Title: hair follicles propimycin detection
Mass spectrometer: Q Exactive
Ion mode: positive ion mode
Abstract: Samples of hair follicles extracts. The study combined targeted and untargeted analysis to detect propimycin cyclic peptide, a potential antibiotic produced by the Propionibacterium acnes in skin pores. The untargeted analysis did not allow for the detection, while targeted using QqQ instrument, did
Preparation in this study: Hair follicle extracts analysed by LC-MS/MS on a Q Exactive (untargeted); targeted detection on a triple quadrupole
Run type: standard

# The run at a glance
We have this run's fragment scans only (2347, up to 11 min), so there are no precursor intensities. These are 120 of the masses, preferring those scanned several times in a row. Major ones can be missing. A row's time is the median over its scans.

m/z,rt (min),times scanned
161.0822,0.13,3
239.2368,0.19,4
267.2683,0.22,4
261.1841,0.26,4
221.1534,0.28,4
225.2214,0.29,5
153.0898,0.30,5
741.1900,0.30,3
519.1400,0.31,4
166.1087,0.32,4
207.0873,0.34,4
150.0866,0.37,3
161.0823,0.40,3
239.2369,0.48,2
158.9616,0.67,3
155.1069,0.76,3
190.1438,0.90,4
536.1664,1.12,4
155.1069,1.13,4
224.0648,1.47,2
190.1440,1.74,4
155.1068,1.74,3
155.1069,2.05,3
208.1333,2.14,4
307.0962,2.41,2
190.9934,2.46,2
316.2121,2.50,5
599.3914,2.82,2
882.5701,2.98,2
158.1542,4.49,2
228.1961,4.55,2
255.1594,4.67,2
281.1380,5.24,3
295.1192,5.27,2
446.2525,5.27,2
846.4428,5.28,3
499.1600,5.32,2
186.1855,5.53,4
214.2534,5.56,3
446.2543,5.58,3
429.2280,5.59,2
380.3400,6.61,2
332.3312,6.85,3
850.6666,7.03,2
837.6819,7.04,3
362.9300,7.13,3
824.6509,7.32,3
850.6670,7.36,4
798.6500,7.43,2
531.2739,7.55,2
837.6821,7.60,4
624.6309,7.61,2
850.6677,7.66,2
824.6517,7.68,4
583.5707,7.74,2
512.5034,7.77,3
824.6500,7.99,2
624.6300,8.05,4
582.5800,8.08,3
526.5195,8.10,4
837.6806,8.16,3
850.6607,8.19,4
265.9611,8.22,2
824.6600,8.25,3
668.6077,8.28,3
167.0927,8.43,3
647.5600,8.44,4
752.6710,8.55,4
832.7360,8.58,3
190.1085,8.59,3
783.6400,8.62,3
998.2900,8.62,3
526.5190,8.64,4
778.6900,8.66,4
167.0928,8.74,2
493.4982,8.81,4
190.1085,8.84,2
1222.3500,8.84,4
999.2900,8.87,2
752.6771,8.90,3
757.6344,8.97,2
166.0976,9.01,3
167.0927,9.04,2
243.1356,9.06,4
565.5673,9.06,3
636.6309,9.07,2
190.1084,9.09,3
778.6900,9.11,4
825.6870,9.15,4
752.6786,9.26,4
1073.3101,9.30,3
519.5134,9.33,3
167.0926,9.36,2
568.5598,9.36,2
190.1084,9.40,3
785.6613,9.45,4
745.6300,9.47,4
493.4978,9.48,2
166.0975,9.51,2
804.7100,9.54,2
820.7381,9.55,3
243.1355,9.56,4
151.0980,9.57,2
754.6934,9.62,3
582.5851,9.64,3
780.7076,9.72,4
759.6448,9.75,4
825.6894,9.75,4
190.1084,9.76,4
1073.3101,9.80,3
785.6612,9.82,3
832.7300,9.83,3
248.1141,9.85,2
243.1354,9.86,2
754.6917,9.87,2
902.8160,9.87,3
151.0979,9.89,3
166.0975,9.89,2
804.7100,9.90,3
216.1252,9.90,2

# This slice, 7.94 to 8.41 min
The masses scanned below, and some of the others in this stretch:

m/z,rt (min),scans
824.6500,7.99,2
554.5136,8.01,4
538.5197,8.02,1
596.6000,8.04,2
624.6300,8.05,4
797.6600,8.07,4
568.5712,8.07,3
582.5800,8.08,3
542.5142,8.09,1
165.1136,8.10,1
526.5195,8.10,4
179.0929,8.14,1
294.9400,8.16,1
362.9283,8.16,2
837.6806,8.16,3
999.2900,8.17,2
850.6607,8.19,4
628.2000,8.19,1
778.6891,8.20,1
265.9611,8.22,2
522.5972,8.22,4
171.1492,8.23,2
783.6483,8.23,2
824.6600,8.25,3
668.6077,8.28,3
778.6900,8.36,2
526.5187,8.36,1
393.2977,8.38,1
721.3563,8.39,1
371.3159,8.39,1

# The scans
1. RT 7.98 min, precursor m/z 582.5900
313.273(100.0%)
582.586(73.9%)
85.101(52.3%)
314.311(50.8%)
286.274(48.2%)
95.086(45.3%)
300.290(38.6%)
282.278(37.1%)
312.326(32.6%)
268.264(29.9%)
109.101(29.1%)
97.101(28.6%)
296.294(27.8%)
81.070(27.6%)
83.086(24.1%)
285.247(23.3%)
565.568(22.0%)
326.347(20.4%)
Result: By mass alone: 109.101 C8H13+, 97.101 C7H13+, 95.086 C7H11+, 85.101 C6H13+, 81.070 C6H9+.

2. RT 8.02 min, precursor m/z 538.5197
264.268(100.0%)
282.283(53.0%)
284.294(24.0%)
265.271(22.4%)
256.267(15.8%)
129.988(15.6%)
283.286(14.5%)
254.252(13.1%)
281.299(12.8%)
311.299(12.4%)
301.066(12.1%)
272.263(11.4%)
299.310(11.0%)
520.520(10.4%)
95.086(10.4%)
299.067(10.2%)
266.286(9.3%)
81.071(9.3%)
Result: Assigned product ions: 284.294 C18H38NO+, 266.286 C18H36N+, 264.268 C18H34N+, 95.086 C7H11+, 81.071 C6H9+. Likely the lipid Cer 34:1;O2 (C34H67NO3, [M+H]+).

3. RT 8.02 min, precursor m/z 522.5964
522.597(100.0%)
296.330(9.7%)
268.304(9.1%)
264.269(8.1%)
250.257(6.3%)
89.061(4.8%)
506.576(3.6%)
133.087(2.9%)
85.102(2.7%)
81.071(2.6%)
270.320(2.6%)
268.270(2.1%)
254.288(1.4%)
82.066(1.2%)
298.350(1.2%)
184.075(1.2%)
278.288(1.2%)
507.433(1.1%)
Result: Ion formula C36H76N+; adduct and structure open. This scan alone may not settle the call.

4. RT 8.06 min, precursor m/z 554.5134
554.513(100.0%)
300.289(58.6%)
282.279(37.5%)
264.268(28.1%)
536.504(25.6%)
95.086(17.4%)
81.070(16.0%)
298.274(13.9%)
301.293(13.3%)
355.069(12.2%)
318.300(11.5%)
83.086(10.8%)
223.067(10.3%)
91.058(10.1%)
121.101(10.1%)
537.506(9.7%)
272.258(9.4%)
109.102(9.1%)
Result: A weak lead: Cer 34:1;O3, C34H67NO4, [M+H]+.

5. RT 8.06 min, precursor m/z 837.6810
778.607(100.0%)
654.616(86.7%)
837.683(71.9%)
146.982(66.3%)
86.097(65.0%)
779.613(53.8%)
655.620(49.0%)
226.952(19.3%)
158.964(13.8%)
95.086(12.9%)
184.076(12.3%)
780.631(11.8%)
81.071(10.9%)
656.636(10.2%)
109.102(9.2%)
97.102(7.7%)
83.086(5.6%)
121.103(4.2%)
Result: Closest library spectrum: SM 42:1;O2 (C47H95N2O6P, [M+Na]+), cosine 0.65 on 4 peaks; too weak to name it. Precursor loses C3H9N to 778.607. By mass alone: 109.102 C8H13+, 97.102 C7H13+, 95.086 C7H11+, 86.097 C5H12N+, 81.071 C6H9+.

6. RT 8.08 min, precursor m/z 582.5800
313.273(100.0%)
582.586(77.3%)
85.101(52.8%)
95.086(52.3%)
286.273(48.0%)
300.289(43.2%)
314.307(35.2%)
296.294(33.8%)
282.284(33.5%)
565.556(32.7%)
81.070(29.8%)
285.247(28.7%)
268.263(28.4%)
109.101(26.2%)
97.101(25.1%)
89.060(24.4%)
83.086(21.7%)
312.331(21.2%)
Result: Precursor loses NH3 to 565.556. By mass alone: 109.101 C8H13+, 97.101 C7H13+, 95.086 C7H11+, 85.101 C6H13+, 81.070 C6H9+.

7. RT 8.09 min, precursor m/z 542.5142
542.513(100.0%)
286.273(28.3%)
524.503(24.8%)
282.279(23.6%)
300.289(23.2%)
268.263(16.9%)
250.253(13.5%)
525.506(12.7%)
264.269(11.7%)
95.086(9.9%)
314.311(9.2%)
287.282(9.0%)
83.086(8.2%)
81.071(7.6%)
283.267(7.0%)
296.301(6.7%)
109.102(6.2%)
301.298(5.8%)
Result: Fragments: 524.503 C33H66NO3+, 286.273 C17H36NO2+, 282.279 C18H36NO+. Ion C33H68NO4+, likely [M+H]+ of C33H67NO4; structure open. Likely class: Sphingolipids.

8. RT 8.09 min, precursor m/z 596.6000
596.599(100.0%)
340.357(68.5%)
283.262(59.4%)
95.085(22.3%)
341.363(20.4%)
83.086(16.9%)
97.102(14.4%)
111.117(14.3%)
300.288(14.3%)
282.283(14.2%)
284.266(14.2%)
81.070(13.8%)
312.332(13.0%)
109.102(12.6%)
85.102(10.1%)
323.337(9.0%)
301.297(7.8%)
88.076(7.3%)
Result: Fragments: 340.357 C22H46NO+, 283.262 C18H35O2+, 111.117 C8H15+, 97.102 C7H13+, 95.085 C7H11+, 83.086 C6H11+. Ion formula probably C38H78NO3+.

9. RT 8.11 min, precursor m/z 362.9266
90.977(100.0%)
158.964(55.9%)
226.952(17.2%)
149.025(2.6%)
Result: Reads as salt cluster ion.

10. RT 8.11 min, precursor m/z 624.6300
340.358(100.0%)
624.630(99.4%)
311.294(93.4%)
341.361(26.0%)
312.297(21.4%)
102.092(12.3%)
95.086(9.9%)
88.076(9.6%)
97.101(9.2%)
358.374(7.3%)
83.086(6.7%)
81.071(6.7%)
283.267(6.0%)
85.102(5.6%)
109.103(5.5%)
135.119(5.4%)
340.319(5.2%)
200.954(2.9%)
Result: Tentatively 2-[2-hydroxyethyl(octadecyl)amino]ethyl octadecanoate, CCCCCCCCCCCCCCCCCCN(CCO)CCOC(=O)CCCCCCCCCCCCCCCCC or a related isomer (C40H81NO3, [M+H]+). Likely class: Fatty Acyls.

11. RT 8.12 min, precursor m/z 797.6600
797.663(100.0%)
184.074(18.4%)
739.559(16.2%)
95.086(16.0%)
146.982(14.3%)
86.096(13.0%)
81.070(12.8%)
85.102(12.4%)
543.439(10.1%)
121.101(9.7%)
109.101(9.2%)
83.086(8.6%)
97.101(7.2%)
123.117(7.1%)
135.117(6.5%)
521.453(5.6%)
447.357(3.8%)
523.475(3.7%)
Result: By mass alone: 121.101 C9H13+, 95.086 C7H11+, 86.096 C5H12N+, 85.102 C6H13+, 81.070 C6H9+.

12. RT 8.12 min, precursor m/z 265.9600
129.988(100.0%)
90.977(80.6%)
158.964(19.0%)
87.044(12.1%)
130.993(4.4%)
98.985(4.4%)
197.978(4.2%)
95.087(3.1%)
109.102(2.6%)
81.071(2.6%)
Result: Reads as inorganic or metal-containing ion.

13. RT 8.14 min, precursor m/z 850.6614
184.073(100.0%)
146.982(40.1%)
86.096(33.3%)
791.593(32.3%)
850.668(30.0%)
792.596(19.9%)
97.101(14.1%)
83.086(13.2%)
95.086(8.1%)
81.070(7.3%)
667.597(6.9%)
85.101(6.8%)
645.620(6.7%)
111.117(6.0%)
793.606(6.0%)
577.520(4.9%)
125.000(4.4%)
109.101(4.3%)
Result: A weak lead: PC O-42:5, C50H92NO7P, [M+H]+.

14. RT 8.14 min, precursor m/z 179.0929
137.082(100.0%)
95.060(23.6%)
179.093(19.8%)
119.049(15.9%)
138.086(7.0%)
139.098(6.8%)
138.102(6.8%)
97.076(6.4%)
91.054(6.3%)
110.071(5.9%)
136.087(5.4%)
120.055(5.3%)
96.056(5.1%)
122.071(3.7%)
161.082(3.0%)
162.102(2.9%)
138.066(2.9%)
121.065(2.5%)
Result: Assigned product ions: 137.082 C6H9N4+, 97.076 C5H9N2+, 95.060 C5H7N2+. Ion C8H11N4O+, likely [M+H]+ of C8H10N4O; structure open.

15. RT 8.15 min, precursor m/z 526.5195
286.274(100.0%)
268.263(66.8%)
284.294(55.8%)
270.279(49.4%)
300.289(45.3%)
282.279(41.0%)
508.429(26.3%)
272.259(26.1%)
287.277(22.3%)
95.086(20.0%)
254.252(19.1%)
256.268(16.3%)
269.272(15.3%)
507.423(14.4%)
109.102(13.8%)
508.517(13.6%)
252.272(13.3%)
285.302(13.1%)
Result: Tentative formulas, best first: C33H68NO3+, score 0.39. By mass alone: 109.102 C8H13+, 95.086 C7H11+.

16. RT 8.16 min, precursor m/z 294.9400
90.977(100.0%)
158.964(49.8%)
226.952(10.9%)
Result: Reads as salt cluster ion.

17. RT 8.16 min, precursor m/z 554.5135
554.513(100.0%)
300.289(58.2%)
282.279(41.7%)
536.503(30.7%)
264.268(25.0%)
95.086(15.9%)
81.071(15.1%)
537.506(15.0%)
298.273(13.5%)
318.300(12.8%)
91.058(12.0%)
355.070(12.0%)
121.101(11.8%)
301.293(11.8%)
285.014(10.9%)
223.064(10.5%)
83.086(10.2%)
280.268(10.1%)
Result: Fragments: 300.289 C18H38NO2+, 282.279 C18H36NO+. Likely the lipid Cer 34:1;O3 (C34H67NO4, [M+H]+).

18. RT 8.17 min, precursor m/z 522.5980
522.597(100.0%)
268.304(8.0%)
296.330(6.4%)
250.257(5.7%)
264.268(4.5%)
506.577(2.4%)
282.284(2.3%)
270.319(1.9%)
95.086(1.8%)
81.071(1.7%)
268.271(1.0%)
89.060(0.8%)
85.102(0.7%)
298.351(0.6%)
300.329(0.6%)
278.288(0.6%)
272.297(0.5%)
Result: Ion formula C36H76N+; adduct and structure open. This scan alone may not settle the call.

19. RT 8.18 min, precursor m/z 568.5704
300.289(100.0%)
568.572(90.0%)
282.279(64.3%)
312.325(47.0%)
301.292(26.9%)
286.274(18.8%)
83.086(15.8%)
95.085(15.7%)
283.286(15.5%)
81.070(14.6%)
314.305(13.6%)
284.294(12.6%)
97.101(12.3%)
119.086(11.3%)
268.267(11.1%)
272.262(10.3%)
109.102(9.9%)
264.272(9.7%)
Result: Tentative formulas, best first: C36H74NO3+, score 0.29. By mass alone: 119.086 C9H11+, 97.101 C7H13+, 95.085 C7H11+, 83.086 C6H11+, 81.070 C6H9+.

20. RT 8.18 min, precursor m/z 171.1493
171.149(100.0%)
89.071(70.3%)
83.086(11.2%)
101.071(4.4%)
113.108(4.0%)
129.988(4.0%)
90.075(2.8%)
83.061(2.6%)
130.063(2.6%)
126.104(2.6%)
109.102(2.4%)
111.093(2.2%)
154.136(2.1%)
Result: Assigned ions: 113.108 C6H13N2+, 101.071 C4H9N2O+, 89.071 C3H9N2O+, 83.086 C6H11+. Ion C9H19N2O+, likely [M+H]+ of C9H18N2O; structure open.

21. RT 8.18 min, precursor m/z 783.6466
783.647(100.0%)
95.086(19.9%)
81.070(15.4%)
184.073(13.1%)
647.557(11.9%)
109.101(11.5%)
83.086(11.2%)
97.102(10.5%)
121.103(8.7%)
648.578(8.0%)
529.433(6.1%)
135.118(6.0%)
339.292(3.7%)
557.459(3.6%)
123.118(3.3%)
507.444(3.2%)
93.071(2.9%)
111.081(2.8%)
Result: By mass alone: 109.101 C8H13+, 97.102 C7H13+, 95.086 C7H11+, 83.086 C6H11+, 81.070 C6H9+.

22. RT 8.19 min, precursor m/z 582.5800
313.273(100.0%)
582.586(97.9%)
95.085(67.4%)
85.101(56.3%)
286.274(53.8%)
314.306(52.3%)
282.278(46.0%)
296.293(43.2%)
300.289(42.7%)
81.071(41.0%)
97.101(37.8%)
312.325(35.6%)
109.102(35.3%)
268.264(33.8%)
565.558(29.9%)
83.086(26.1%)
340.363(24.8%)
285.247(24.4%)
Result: Tentative formulas, best first: C37H76NO3+, score 0.69. The first would be C37H75NO3 as [M+H]+. If C37H76NO3+: fragments: 313.273 C19H37O3+, 95.085 C7H11+.

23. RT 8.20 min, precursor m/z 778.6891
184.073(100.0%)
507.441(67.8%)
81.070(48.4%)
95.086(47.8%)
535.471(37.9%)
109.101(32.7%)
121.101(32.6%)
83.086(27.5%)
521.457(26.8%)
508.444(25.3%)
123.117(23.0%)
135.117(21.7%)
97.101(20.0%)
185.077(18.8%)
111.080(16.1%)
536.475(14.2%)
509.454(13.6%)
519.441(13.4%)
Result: Fragment formulas: 535.471 C34H63O4+, 507.441 C32H59O4+, 95.086 C7H11+, 81.070 C6H9+. Lipid: TG 45:2 (C48H88O6, [M+NH4]+).

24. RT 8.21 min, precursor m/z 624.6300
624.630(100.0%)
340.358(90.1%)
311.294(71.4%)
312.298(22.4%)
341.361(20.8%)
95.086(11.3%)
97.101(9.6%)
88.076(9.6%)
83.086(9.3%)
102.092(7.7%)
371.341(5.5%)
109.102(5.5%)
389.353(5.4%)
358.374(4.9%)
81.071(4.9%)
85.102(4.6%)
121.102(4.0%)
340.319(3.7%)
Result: Fragment formulas: 340.358 C22H46NO+, 311.294 C20H39O2+, 97.101 C7H13+, 95.086 C7H11+, 88.076 C4H10NO+, 83.086 C6H11+. Tentatively 2-[2-hydroxyethyl(octadecyl)amino]ethyl octadecanoate, CCCCCCCCCCCCCCCCCCN(CCO)CCOC(=O)CCCCCCCCCCCCCCCCC or a related isomer (C40H81NO3, [M+H]+). Likely class: Fatty Acyls.

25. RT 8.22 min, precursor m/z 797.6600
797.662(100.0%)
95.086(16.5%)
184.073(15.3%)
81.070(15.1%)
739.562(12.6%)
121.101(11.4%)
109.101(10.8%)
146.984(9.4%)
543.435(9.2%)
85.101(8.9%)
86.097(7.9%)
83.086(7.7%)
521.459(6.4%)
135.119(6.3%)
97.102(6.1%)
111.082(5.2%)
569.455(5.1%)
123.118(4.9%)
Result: By mass alone: 121.101 C9H13+, 109.101 C8H13+, 95.086 C7H11+, 85.101 C6H13+, 81.070 C6H9+.

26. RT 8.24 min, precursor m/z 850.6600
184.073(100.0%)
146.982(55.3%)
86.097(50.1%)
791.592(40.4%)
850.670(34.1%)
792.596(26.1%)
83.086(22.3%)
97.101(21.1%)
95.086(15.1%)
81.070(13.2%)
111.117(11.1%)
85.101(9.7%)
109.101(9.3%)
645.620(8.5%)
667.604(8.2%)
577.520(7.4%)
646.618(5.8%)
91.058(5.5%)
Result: Assigned ions: 791.592 C47H84O7P+, 184.073 C5H15NO4P+, 86.097 C5H12N+. A weak lead: PC O-42:5, C50H92NO7P, [M+H]+.

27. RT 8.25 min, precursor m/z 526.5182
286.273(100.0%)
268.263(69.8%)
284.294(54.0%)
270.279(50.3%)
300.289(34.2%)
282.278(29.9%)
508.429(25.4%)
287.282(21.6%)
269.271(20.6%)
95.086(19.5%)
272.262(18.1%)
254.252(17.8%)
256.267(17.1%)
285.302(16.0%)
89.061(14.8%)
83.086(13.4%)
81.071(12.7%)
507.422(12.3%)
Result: Assigned product ions: 286.273 C17H36NO2+, 284.294 C18H38NO+, 270.279 C17H36NO+, 268.263 C17H34NO+. Ion formula probably C33H68NO3+.

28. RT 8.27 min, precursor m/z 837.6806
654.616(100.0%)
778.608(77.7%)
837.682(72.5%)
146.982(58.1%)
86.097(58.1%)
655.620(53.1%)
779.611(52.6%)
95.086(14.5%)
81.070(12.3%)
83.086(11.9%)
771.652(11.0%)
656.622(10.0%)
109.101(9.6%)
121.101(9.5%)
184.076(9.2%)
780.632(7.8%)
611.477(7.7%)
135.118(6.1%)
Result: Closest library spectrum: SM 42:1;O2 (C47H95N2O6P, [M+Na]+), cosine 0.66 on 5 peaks; too weak to name it. Precursor loses C3H9N to 778.608. By mass alone: 109.101 C8H13+, 95.086 C7H11+, 86.097 C5H12N+, 83.086 C6H11+, 81.070 C6H9+.

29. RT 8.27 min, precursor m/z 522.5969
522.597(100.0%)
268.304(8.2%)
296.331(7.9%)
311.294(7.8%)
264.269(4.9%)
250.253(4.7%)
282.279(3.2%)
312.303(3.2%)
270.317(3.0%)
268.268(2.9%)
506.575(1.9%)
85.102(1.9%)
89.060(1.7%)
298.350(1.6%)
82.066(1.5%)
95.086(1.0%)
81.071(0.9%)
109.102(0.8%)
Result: Peaks explained: 296.331 C20H42N+, 270.317 C18H40N+, 85.102 C6H13+. Ion formula C36H76N+; adduct and structure open.

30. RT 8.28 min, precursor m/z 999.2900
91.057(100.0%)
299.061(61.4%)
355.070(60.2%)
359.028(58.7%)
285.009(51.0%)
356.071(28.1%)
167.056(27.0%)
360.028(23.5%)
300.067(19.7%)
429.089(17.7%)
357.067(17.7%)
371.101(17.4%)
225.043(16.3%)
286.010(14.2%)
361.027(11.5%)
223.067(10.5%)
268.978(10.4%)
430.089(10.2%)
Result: Reads as siloxane background ion.

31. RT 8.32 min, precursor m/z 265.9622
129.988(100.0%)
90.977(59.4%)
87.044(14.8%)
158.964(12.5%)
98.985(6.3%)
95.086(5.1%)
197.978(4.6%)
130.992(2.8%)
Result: Reads as inorganic or metal-containing ion.

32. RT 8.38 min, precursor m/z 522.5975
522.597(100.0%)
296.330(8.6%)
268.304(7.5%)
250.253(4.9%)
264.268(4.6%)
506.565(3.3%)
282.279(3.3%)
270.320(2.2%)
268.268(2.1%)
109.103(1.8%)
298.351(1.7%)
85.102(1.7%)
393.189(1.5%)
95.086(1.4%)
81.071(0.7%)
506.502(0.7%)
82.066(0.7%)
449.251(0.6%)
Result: Assigned ions: 506.565 C35H72N+, 296.330 C20H42N+. Ion formula C36H76N+; adduct and structure open.

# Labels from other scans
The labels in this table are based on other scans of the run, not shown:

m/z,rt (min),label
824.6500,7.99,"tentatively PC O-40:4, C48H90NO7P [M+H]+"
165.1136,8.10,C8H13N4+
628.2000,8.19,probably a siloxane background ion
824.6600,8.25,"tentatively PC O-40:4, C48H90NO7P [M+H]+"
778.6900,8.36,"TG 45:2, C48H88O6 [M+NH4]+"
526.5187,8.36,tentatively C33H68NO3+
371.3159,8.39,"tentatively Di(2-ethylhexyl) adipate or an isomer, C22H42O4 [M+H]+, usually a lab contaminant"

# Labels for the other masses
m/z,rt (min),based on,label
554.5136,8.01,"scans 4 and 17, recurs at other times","likely Cer 34:1;O3, C34H67NO4 [M+H]+ (perhaps background, or a peak's tail)"
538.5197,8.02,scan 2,"likely Cer 34:1;O2, C34H67NO3 [M+H]+"
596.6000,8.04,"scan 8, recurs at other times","tentatively C38H78NO3+ (perhaps background, or a peak's tail)"
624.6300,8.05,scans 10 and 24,"tentatively 2-[2-hydroxyethyl(octadecyl)amino]ethyl octadecanoate or an isomer, C40H81NO3 [M+H]+, usually a lab contaminant"
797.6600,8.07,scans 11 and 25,unassigned
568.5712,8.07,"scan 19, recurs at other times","unassigned (perhaps background, or a peak's tail)"
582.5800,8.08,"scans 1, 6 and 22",unassigned
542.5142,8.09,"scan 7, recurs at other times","probably C33H67NO4 [M+H]+ (perhaps background, or a peak's tail)"
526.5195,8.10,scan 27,tentatively C33H68NO3+
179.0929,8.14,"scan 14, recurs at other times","probably C8H10N4O [M+H]+ (perhaps background, or a peak's tail)"
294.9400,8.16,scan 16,probably a salt cluster ion
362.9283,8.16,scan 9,probably a salt cluster ion
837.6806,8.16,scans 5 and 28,unassigned
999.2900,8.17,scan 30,probably a siloxane background ion
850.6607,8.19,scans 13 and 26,"tentatively PC O-42:5, C50H92NO7P [M+H]+"
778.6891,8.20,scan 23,"TG 45:2, C48H88O6 [M+NH4]+"
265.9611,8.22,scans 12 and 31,probably an inorganic or metal-containing ion
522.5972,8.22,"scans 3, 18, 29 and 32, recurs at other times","probably C36H76N+ (perhaps background, or a peak's tail)"
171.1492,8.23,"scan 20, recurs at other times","probably C9H18N2O [M+H]+ (perhaps background, or a peak's tail)"
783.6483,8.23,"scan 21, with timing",probably [M+Na]+ of the molecule that gives 778.6891 (TG 45:2)
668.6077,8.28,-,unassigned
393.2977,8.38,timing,"probably [M+Na]+ of the molecule that gives 371.3159 (tentatively Di(2-ethylhexyl) adipate or an isomer), usually a lab contaminant"
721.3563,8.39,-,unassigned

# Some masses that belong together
- At 8.20 min, 2 masses probably come from one molecule, TG 45:2 (C48H88O6): 778.6891 [M+NH4]+ and 783.6483 [M+Na]+.
- At 8.39 min, 2 masses probably come from one molecule, tentatively Di(2-ethylhexyl) adipate or an isomer (C22H42O4), usually a lab contaminant: 371.3159 [M+H]+ and 393.2977 [M+Na]+.